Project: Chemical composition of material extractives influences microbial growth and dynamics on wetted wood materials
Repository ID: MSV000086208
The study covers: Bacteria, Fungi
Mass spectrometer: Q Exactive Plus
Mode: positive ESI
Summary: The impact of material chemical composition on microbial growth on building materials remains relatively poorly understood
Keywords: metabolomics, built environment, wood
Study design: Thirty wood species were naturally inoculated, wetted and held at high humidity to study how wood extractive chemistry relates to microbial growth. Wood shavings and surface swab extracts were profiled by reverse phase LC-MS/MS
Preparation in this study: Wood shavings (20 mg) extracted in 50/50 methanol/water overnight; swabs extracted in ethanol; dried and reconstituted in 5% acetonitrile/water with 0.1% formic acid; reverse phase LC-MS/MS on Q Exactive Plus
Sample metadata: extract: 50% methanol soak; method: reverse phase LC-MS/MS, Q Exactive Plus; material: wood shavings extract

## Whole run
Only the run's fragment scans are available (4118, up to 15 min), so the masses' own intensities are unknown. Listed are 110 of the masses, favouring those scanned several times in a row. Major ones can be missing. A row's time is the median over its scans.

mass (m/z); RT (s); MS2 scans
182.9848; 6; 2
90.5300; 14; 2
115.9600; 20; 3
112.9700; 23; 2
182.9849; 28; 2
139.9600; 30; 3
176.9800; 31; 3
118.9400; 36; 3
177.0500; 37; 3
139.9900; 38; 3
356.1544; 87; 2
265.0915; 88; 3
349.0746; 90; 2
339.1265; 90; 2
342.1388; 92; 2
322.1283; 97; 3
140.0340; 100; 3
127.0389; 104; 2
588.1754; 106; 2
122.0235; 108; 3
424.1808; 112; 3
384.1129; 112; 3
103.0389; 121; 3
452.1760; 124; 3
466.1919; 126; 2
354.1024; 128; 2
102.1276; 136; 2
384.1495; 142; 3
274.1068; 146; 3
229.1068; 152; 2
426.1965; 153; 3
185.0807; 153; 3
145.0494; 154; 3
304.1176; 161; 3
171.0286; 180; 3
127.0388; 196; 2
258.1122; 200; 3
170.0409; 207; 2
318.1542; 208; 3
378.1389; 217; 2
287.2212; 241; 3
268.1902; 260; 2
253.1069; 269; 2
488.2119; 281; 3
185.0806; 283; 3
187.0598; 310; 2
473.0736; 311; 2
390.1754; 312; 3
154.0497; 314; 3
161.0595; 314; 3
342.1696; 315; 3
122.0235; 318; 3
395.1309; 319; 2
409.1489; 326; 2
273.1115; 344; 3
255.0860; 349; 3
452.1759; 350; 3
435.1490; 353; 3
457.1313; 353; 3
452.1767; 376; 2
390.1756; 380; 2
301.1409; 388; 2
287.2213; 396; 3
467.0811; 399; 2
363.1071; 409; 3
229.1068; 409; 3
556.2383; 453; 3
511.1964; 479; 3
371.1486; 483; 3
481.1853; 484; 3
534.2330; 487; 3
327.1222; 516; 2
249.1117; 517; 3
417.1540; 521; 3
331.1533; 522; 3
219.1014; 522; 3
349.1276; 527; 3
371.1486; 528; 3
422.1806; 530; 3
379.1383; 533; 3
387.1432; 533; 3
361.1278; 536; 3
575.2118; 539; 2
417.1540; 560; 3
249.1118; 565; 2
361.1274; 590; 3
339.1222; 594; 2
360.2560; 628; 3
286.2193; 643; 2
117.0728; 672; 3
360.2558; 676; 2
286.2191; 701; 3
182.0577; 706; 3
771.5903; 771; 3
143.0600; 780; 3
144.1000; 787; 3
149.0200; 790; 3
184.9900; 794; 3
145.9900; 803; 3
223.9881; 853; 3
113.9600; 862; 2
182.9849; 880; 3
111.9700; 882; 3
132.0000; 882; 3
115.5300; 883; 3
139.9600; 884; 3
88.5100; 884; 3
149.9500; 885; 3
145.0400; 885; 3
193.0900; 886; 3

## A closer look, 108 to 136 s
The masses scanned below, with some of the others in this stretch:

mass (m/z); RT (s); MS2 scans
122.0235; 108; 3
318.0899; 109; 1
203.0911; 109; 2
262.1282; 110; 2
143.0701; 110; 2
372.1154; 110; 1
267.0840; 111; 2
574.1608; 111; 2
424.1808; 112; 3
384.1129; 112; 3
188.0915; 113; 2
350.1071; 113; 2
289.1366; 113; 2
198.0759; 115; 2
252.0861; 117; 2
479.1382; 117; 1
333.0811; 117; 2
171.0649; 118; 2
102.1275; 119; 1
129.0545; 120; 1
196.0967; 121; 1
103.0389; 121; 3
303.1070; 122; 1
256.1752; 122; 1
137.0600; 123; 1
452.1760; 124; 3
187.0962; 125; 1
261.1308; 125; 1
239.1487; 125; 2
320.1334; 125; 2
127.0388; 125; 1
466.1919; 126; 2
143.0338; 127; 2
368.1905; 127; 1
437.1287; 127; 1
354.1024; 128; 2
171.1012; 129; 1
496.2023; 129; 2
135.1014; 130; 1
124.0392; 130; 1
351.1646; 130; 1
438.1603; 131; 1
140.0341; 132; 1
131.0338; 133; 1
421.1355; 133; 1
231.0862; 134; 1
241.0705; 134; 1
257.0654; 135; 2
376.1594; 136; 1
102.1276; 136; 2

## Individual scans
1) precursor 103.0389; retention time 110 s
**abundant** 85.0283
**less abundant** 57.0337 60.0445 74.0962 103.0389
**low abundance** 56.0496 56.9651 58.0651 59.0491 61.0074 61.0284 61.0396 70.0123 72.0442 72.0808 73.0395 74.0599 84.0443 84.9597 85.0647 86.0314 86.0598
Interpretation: C4H7O3+; most likely C4H6O3 as [M+H]+. No structure assigned.
Ranked candidates for C4H6O3 [M+H]+: Acetoacetic acid, CC(=O)CC(=O)O (0.29); T-HCA, O=C(O)C=CCO (0.08); something else (0.63)
Assigned peaks: m/z 57.0337 C3H5O+ loss of CH2O2; m/z 59.0491 C3H7O+ loss of CO2; m/z 61.0284 C2H5O2+ loss of C2H2O; m/z 85.0283 C4H5O2+ loss of H2O; m/z 103.0389 precursor

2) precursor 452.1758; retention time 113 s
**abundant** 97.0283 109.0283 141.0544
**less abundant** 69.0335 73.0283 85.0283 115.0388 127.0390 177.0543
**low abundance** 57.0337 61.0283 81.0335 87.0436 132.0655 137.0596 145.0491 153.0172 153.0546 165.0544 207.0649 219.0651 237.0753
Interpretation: C18H30NO12+; most likely C18H26O12 as [M+NH4]+. No structure assigned. Class: Organooxygen compounds.
Assigned peaks: m/z 57.0337 C3H5O+; m/z 69.0335 C4H5O+; m/z 73.0283 C3H5O2+; m/z 81.0335 C5H5O+; m/z 85.0283 C4H5O2+; m/z 97.0283 C5H5O2+; m/z 109.0283 C6H5O2+; m/z 115.0388 C5H7O3+; m/z 127.0390 C6H7O3+; m/z 141.0544 C7H9O3+; m/z 145.0491 C6H9O4+; m/z 153.0546 C8H9O3+; m/z 165.0544 C9H9O3+; m/z 177.0543 C10H9O3+; m/z 207.0649 C11H11O4+; m/z 219.0651 C12H11O4+; m/z 237.0753 C12H13O5+

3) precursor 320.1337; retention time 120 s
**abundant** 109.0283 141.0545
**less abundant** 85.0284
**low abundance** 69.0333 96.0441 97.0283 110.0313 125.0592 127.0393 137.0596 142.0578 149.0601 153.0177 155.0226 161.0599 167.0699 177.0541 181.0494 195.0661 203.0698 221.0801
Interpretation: Ion formula C13H22NO8+; adduct and structure open. Class: Organooxygen compounds.
Assigned peaks: m/z 69.0333 C4H5O+; m/z 85.0284 C4H5O2+; m/z 97.0283 C5H5O2+; m/z 109.0283 C6H5O2+; m/z 127.0393 C6H7O3+; m/z 141.0545 C7H9O3+; m/z 153.0177 C7H5O4+; m/z 167.0699 C9H11O3+; m/z 177.0541 C10H9O3+; m/z 203.0698 C12H11O3+

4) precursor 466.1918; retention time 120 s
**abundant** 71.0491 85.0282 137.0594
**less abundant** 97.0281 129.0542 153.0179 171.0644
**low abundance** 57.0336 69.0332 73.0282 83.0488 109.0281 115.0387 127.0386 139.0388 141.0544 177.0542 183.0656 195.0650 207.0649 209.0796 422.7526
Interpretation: C19H32NO12+; most likely C19H28O12 as [M+NH4]+. No structure assigned. Class: Organooxygen compounds.
Ranked candidates for C19H28O12 [M+NH4]+: COc1cc(O)ccc1OC1OC(COC2OC(C)C(O)C(O)C2O)C(O)C(O)C1O (0.07); COc1cc(OC2OC(COC3OC(C)C(O)C(O)C3O)C(O)C(O)C2O)ccc1O (0.04); something else (0.89)
Assigned peaks: m/z 57.0336 C3H5O+; m/z 69.0332 C4H5O+; m/z 71.0491 C4H7O+; m/z 73.0282 C3H5O2+; m/z 85.0282 C4H5O2+; m/z 97.0281 C5H5O2+; m/z 109.0281 C6H5O2+; m/z 129.0542 C6H9O3+; m/z 137.0594 C8H9O2+; m/z 139.0388 C7H7O3+; m/z 141.0544 C7H9O3+; m/z 153.0179 C7H5O4+; m/z 171.0644 C8H11O4+; m/z 177.0542 C10H9O3+; m/z 183.0656 C9H11O4+; m/z 207.0649 C11H11O4+; m/z 209.0796 C11H13O4+

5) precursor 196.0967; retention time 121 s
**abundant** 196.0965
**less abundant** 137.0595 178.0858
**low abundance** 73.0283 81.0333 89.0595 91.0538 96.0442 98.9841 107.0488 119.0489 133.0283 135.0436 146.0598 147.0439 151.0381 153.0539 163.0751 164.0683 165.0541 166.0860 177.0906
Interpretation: Ion formula C10H14NO3+; adduct and structure open.
Assigned peaks: m/z 73.0283 C3H5O2+; m/z 81.0333 C5H5O+; m/z 89.0595 C4H9O2+; m/z 91.0538 C7H7+; m/z 96.0442 C5H6NO+; m/z 107.0488 C7H7O+ loss of C3H7NO2; m/z 119.0489 C8H7O+ loss of C2H7NO2; m/z 133.0283 C8H5O2+; m/z 135.0436 C8H7O2+ loss of C2H7NO; m/z 137.0595 C8H9O2+ loss of C2H5NO; m/z 146.0598 C9H8NO+; m/z 147.0439 C9H7O2+; m/z 151.0381 C8H7O3+ loss of C2H7N; m/z 153.0539 C8H9O3+ loss of C2H5N; m/z 165.0541 C9H9O3+ loss of CH5N; m/z 166.0860 C9H12NO2+ loss of CH2O; m/z 178.0858 C10H12NO2+ loss of H2O; m/z 196.0965 precursor

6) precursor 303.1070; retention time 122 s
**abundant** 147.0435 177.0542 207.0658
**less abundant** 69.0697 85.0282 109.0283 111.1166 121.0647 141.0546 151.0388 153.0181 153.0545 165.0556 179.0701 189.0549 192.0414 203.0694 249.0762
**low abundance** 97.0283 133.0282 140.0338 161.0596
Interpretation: C13H19O8+; most likely C13H18O8 as [M+H]+. No structure assigned.
Ranked candidates for C13H18O8 [M+H]+: Tachioside, COc1cc(OC2OC(CO)C(O)C(O)C2O)ccc1O (0.19); something else (0.81)
Assigned peaks: m/z 69.0697 C5H9+; m/z 85.0282 C4H5O2+; m/z 97.0283 C5H5O2+; m/z 109.0283 C6H5O2+; m/z 111.1166 C8H15+; m/z 121.0647 C8H9O+; m/z 133.0282 C8H5O2+; m/z 141.0546 C7H9O3+; m/z 147.0435 C9H7O2+; m/z 151.0388 C8H7O3+; m/z 153.0181 C7H5O4+; m/z 153.0545 C8H9O3+; m/z 161.0596 C10H9O2+; m/z 177.0542 C10H9O3+; m/z 179.0701 C10H11O3+; m/z 189.0549 C11H9O3+; m/z 192.0414 C10H8O4+•; m/z 203.0694 C12H11O3+; m/z 207.0658 C11H11O4+; m/z 249.0762 C13H13O5+ loss of 3 H2O

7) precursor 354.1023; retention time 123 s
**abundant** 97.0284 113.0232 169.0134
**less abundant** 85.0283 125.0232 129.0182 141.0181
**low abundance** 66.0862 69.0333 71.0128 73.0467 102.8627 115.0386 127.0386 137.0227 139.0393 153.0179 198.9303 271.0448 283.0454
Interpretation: C12H20NO11+; most likely C12H16O11 as [M+NH4]+. No structure assigned.
Assigned peaks: m/z 69.0333 C4H5O+; m/z 71.0128 C3H3O2+; m/z 85.0283 C4H5O2+; m/z 97.0284 C5H5O2+; m/z 113.0232 C5H5O3+; m/z 115.0386 C5H7O3+; m/z 125.0232 C6H5O3+; m/z 127.0386 C6H7O3+; m/z 129.0182 C5H5O4+; m/z 137.0227 C7H5O3+; m/z 139.0393 C7H7O3+; m/z 141.0181 C6H5O4+; m/z 153.0179 C7H5O4+; m/z 169.0134 C7H5O5+; m/z 271.0448 C11H11O8+; m/z 283.0454 C12H11O8+

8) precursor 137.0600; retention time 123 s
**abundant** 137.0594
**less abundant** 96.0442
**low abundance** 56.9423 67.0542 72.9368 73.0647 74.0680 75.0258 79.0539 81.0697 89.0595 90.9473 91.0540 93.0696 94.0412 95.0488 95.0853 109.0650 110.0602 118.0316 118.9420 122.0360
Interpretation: Best ion formula, uncertain: C8H9O2+.

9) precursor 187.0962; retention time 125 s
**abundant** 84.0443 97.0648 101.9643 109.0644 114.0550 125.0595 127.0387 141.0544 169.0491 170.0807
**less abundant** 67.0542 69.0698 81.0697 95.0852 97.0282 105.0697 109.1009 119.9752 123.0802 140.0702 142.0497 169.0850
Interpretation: C9H15O4+; most likely C9H14O4 as [M+H]+. No structure assigned.
Assigned peaks: m/z 67.0542 C5H7+; m/z 69.0698 C5H9+; m/z 81.0697 C6H9+; m/z 95.0852 C7H11+ loss of C2H4O4; m/z 97.0282 C5H5O2+ loss of C4H10O2; m/z 97.0648 C6H9O+ loss of C3H6O3; m/z 105.0697 C8H9+; m/z 109.0644 C7H9O+ loss of C2H6O3; m/z 109.1009 C8H13+ loss of CH2O4; m/z 123.0802 C8H11O+ loss of CH2O2 + H2O; m/z 125.0595 C7H9O2+ loss of C2H6O2; m/z 127.0387 C6H7O3+ loss of C3H8O; m/z 141.0544 C7H9O3+ loss of C2H6O; m/z 169.0850 C9H13O3+ loss of H2O

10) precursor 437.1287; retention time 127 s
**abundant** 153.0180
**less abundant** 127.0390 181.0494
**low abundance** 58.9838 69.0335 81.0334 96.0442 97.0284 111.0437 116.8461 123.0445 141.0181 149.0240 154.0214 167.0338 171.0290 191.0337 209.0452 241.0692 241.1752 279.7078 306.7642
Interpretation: Small ions: 171.0290 C7H7O5+, 127.0390 C6H7O3+.

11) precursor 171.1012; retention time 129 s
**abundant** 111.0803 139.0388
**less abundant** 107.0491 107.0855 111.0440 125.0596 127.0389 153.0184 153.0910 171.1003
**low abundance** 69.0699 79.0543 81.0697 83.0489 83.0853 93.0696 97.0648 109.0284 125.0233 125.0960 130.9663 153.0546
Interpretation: C9H15O3+; most likely C9H14O3 as [M+H]+. No structure assigned.
Assigned peaks: m/z 69.0699 C5H9+; m/z 79.0543 C6H7+ loss of C3H8O3; m/z 81.0697 C6H9+ loss of C3H6O3; m/z 83.0489 C5H7O+ loss of C4H8O2; m/z 83.0853 C6H11+ loss of C3H4O3; m/z 93.0696 C7H9+ loss of C2H6O3; m/z 97.0648 C6H9O+ loss of C3H6O2; m/z 107.0491 C7H7O+; m/z 107.0855 C8H11+ loss of CH2O2 + H2O; m/z 109.0284 C6H5O2+; m/z 111.0440 C6H7O2+ loss of C3H8O; m/z 111.0803 C7H11O+ loss of C2H4O2; m/z 125.0596 C7H9O2+ loss of C2H6O; m/z 125.0960 C8H13O+ loss of CH2O2; m/z 127.0389 C6H7O3+ loss of C3H8; m/z 153.0910 C9H13O2+ loss of H2O; m/z 171.1003 precursor

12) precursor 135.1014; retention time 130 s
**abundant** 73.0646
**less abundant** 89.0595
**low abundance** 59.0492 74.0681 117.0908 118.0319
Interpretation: Ion formula C6H15O3+; adduct and structure open.
Assigned peaks: m/z 59.0492 C3H7O+ loss of C3H8O2; m/z 73.0646 C4H9O+ loss of C2H6O2; m/z 89.0595 C4H9O2+ loss of C2H6O

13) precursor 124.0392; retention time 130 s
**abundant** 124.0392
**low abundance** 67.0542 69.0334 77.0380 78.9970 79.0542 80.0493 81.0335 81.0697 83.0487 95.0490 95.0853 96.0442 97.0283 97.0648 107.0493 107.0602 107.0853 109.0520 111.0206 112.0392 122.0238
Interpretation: Ion formula C6H6NO2+; adduct and structure open.

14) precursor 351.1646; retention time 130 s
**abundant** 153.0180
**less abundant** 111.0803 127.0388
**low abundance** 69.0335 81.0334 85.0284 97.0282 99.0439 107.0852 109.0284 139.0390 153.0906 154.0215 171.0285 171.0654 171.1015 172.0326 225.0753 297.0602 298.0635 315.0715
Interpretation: Best ion formula, uncertain: C15H27O9+.
Assigned peaks: m/z 69.0335 C4H5O+; m/z 81.0334 C5H5O+; m/z 97.0282 C5H5O2+; m/z 99.0439 C5H7O2+; m/z 109.0284 C6H5O2+; m/z 111.0803 C7H11O+; m/z 127.0388 C6H7O3+; m/z 139.0390 C7H7O3+; m/z 153.0180 C7H5O4+; m/z 153.0906 C9H13O2+; m/z 171.0285 C7H7O5+; m/z 171.0654 C8H11O4+; m/z 171.1015 C9H15O3+

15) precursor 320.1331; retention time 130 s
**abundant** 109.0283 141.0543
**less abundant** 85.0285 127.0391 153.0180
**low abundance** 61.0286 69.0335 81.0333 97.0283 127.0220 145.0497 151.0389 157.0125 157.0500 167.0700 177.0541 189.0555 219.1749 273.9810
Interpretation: Ion formula C13H22NO8+; adduct and structure open. Class: Organooxygen compounds.
Assigned peaks: m/z 69.0335 C4H5O+; m/z 81.0333 C5H5O+; m/z 85.0285 C4H5O2+; m/z 97.0283 C5H5O2+; m/z 109.0283 C6H5O2+; m/z 127.0391 C6H7O3+; m/z 141.0543 C7H9O3+; m/z 145.0497 C6H9O4+; m/z 153.0180 C7H5O4+; m/z 157.0125 C6H5O5+; m/z 157.0500 C7H9O4+; m/z 167.0700 C9H11O3+; m/z 177.0541 C10H9O3+

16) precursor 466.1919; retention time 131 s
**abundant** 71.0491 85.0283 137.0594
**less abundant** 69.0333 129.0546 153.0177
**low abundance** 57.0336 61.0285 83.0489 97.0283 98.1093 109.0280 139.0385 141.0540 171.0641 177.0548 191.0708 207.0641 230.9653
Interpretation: C19H32NO12+; most likely C19H28O12 as [M+NH4]+. No structure assigned. Class: Organooxygen compounds.
Ranked candidates for C19H28O12 [M+NH4]+: COc1cc(O)ccc1OC1OC(COC2OC(C)C(O)C(O)C2O)C(O)C(O)C1O (0.07); COc1cc(OC2OC(COC3OC(C)C(O)C(O)C3O)C(O)C(O)C2O)ccc1O (0.04); something else (0.89)
Assigned peaks: m/z 57.0336 C3H5O+; m/z 69.0333 C4H5O+; m/z 71.0491 C4H7O+; m/z 83.0489 C5H7O+; m/z 85.0283 C4H5O2+; m/z 97.0283 C5H5O2+; m/z 109.0280 C6H5O2+; m/z 129.0546 C6H9O3+; m/z 137.0594 C8H9O2+; m/z 139.0385 C7H7O3+; m/z 141.0540 C7H9O3+; m/z 153.0177 C7H5O4+; m/z 171.0641 C8H11O4+; m/z 177.0548 C10H9O3+; m/z 191.0708 C11H11O3+; m/z 207.0641 C11H11O4+

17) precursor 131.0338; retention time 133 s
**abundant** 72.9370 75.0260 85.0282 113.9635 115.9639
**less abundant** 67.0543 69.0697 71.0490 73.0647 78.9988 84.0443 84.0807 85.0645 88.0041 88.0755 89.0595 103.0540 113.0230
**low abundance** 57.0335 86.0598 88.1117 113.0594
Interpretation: Precursor loses H2O to 113.0230, CH2O2 to 85.0282, C2H2O3 to 57.0335. Small ions: 113.0230 C5H5O3+, 85.0282 C4H5O2+, 71.0490 C4H7O+, 57.0335 C3H5O+.

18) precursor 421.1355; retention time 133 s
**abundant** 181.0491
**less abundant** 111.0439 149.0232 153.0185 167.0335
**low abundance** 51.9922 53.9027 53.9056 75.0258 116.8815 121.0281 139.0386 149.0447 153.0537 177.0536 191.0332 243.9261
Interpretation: C17H25O12+; most likely C17H24O12 as [M+H]+. No structure assigned.
Ranked candidates for C17H24O12 [M+H]+: COC(=O)C1=COC(OC2OC(CO)C(O)C(O)C2O)C(=CCO)C1C(=O)OC (0.05); COC(=O)C1=COC(OC2OC(CO)C(O)C(O)C2O)C(C2CO2)C1CC(=O)O (0.05); something else (0.90)
Assigned peaks: m/z 111.0439 C6H7O2+; m/z 121.0281 C7H5O2+; m/z 139.0386 C7H7O3+; m/z 149.0232 C8H5O3+; m/z 149.0447 C5H9O5+; m/z 153.0185 C7H5O4+; m/z 153.0537 C8H9O3+; m/z 167.0335 C8H7O4+; m/z 177.0536 C10H9O3+; m/z 181.0491 C9H9O4+; m/z 191.0332 C10H7O4+

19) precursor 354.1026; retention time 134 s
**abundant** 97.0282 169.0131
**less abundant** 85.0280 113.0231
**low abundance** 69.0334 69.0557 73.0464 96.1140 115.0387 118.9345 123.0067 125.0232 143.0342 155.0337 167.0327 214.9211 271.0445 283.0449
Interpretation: Ion formula C12H20NO11+; adduct and structure open.
Assigned peaks: m/z 69.0334 C4H5O+; m/z 85.0280 C4H5O2+; m/z 97.0282 C5H5O2+; m/z 113.0231 C5H5O3+; m/z 115.0387 C5H7O3+; m/z 125.0232 C6H5O3+; m/z 143.0342 C6H7O4+; m/z 155.0337 C7H7O4+; m/z 167.0327 C8H7O4+; m/z 169.0131 C7H5O5+; m/z 271.0445 C11H11O8+; m/z 283.0449 C12H11O8+

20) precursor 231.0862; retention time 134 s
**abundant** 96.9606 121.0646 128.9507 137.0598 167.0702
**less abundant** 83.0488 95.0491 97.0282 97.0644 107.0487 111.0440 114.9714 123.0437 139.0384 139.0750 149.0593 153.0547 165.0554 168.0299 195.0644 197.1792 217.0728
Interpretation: Precursor loses 2 H2O to 195.0644, CH2O2 + H2O to 167.0702. Small ions: 167.0702 C9H11O3+, 153.0547 C8H9O3+, 139.0384 C7H7O3+, 137.0598 C8H9O2+, 123.0437 C7H7O2+, 121.0646 C8H9O+, 111.0440 C6H7O2+, 107.0487 C7H7O+, 97.0644 C6H9O+, 97.0282 C5H5O2+, 95.0491 C6H7O+, 83.0488 C5H7O+.

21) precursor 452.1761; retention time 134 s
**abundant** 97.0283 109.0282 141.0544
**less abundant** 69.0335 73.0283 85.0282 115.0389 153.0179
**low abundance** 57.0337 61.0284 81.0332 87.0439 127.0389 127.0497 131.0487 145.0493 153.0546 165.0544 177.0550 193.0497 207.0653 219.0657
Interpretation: C18H30NO12+; most likely C18H26O12 as [M+NH4]+. No structure assigned. Class: Organooxygen compounds.
Assigned peaks: m/z 57.0337 C3H5O+; m/z 61.0284 C2H5O2+; m/z 69.0335 C4H5O+; m/z 73.0283 C3H5O2+; m/z 81.0332 C5H5O+; m/z 85.0282 C4H5O2+; m/z 87.0439 C4H7O2+; m/z 97.0283 C5H5O2+; m/z 109.0282 C6H5O2+; m/z 115.0389 C5H7O3+; m/z 127.0389 C6H7O3+; m/z 131.0487 C9H7O+; m/z 141.0544 C7H9O3+; m/z 145.0493 C6H9O4+; m/z 153.0179 C7H5O4+; m/z 165.0544 C9H9O3+; m/z 177.0550 C10H9O3+; m/z 207.0653 C11H11O4+; m/z 219.0657 C12H11O4+

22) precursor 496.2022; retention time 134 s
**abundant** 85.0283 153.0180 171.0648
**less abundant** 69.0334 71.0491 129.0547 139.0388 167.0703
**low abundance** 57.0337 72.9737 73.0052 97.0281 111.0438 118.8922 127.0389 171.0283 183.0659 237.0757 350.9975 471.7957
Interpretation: C20H34NO13+; most likely C20H30O13 as [M+NH4]+. No structure assigned. Class: Organooxygen compounds.
Ranked candidates for C20H30O13 [M+NH4]+: COc1cc(O)cc(OC)c1OC1OC(COC2OC(C)C(O)C(O)C2O)C(O)C(O)C1O (0.08); COc1cc(OC2OC(COC3OC(C)C(O)C(O)C3O)C(O)C(O)C2O)cc(OC)c1O (in silico) (0.04); COc1cc(OC2OC(COC3OC(C)C(O)C(O)C3O)C(O)C(O)C2O)cc(O)c1OC (0.04); something else (0.84)
Assigned peaks: m/z 57.0337 C3H5O+; m/z 69.0334 C4H5O+; m/z 71.0491 C4H7O+; m/z 85.0283 C4H5O2+; m/z 97.0281 C5H5O2+; m/z 111.0438 C6H7O2+; m/z 127.0389 C6H7O3+; m/z 129.0547 C6H9O3+; m/z 139.0388 C7H7O3+; m/z 153.0180 C7H5O4+; m/z 167.0703 C9H11O3+; m/z 171.0283 C7H7O5+; m/z 171.0648 C8H11O4+; m/z 183.0659 C9H11O4+; m/z 237.0757 C12H13O5+

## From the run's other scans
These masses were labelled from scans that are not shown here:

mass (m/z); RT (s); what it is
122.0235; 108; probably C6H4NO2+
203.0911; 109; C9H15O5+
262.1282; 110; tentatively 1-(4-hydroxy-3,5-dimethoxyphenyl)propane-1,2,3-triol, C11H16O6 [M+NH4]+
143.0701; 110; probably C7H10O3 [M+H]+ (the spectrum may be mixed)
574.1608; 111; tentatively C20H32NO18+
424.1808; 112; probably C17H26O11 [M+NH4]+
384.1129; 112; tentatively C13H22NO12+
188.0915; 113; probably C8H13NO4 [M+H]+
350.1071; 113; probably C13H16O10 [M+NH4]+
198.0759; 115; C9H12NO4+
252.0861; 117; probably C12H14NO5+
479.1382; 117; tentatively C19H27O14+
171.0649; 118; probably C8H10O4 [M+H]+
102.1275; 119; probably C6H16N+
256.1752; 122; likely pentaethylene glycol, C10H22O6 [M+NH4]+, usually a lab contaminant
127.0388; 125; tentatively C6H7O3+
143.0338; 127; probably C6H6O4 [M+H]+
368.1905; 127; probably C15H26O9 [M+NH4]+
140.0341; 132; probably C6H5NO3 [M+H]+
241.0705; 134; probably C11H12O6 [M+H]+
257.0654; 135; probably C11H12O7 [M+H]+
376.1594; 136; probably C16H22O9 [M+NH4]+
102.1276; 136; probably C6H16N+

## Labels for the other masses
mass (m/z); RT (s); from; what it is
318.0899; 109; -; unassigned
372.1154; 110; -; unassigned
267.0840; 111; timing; probably [M+Na]+ of the molecule that gives 262.1282 (C11H16O6)
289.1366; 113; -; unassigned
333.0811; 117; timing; probably [M+H]+ of the molecule that gives 350.1071 (C13H16O10)
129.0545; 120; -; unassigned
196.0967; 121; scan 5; C10H14NO3+
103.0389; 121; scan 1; probably C4H6O3 [M+H]+
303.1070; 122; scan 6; probably C13H18O8 [M+H]+
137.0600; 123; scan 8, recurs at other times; tentatively C8H9O2+ (perhaps background, or a peak's tail)
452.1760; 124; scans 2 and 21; probably C18H26O12 [M+NH4]+
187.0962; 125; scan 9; probably C9H14O4 [M+H]+
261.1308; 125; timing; probably [M+Na]+ of the molecule that gives 256.1752 (likely pentaethylene glycol), usually a lab contaminant
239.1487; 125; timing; probably [M+H]+ of the molecule that gives 256.1752 (likely pentaethylene glycol), usually a lab contaminant
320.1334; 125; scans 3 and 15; C13H22NO8+
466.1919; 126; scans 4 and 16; probably C19H28O12 [M+NH4]+
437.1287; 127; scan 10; unassigned
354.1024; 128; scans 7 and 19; probably C12H16O11 [M+NH4]+
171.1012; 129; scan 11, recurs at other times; probably C9H14O3 [M+H]+ (perhaps background, or a peak's tail)
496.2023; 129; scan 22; probably C20H30O13 [M+NH4]+
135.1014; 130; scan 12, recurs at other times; C6H15O3+ (perhaps background, or a peak's tail)
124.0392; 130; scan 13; probably C6H6NO2+
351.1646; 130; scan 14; tentatively C15H27O9+
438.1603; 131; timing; probably [M+NH4]+ of the molecule that gives 421.1355 (C17H24O12)
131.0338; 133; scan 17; unassigned
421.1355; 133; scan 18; probably C17H24O12 [M+H]+
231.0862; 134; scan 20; unassigned

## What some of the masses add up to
- At 110 s, 2 masses probably come from one molecule, tentatively 1-(4-hydroxy-3,5-dimethoxyphenyl)propane-1,2,3-triol (C11H16O6): 262.1282 [M+NH4]+ and 267.0840 [M+Na]+.
- At 113 s, 2 masses probably come from one molecule, C13H16O10: 350.1071 [M+NH4]+ and 333.0811 [M+H]+.
- At 122 s, 3 masses probably come from one molecule, likely pentaethylene glycol (C10H22O6), usually a lab contaminant: 256.1752 [M+NH4]+, 239.1487 [M+H]+ and 261.1308 [M+Na]+.
- At 133 s, 2 masses probably come from one molecule, C17H24O12: 421.1355 [M+H]+ and 438.1603 [M+NH4]+.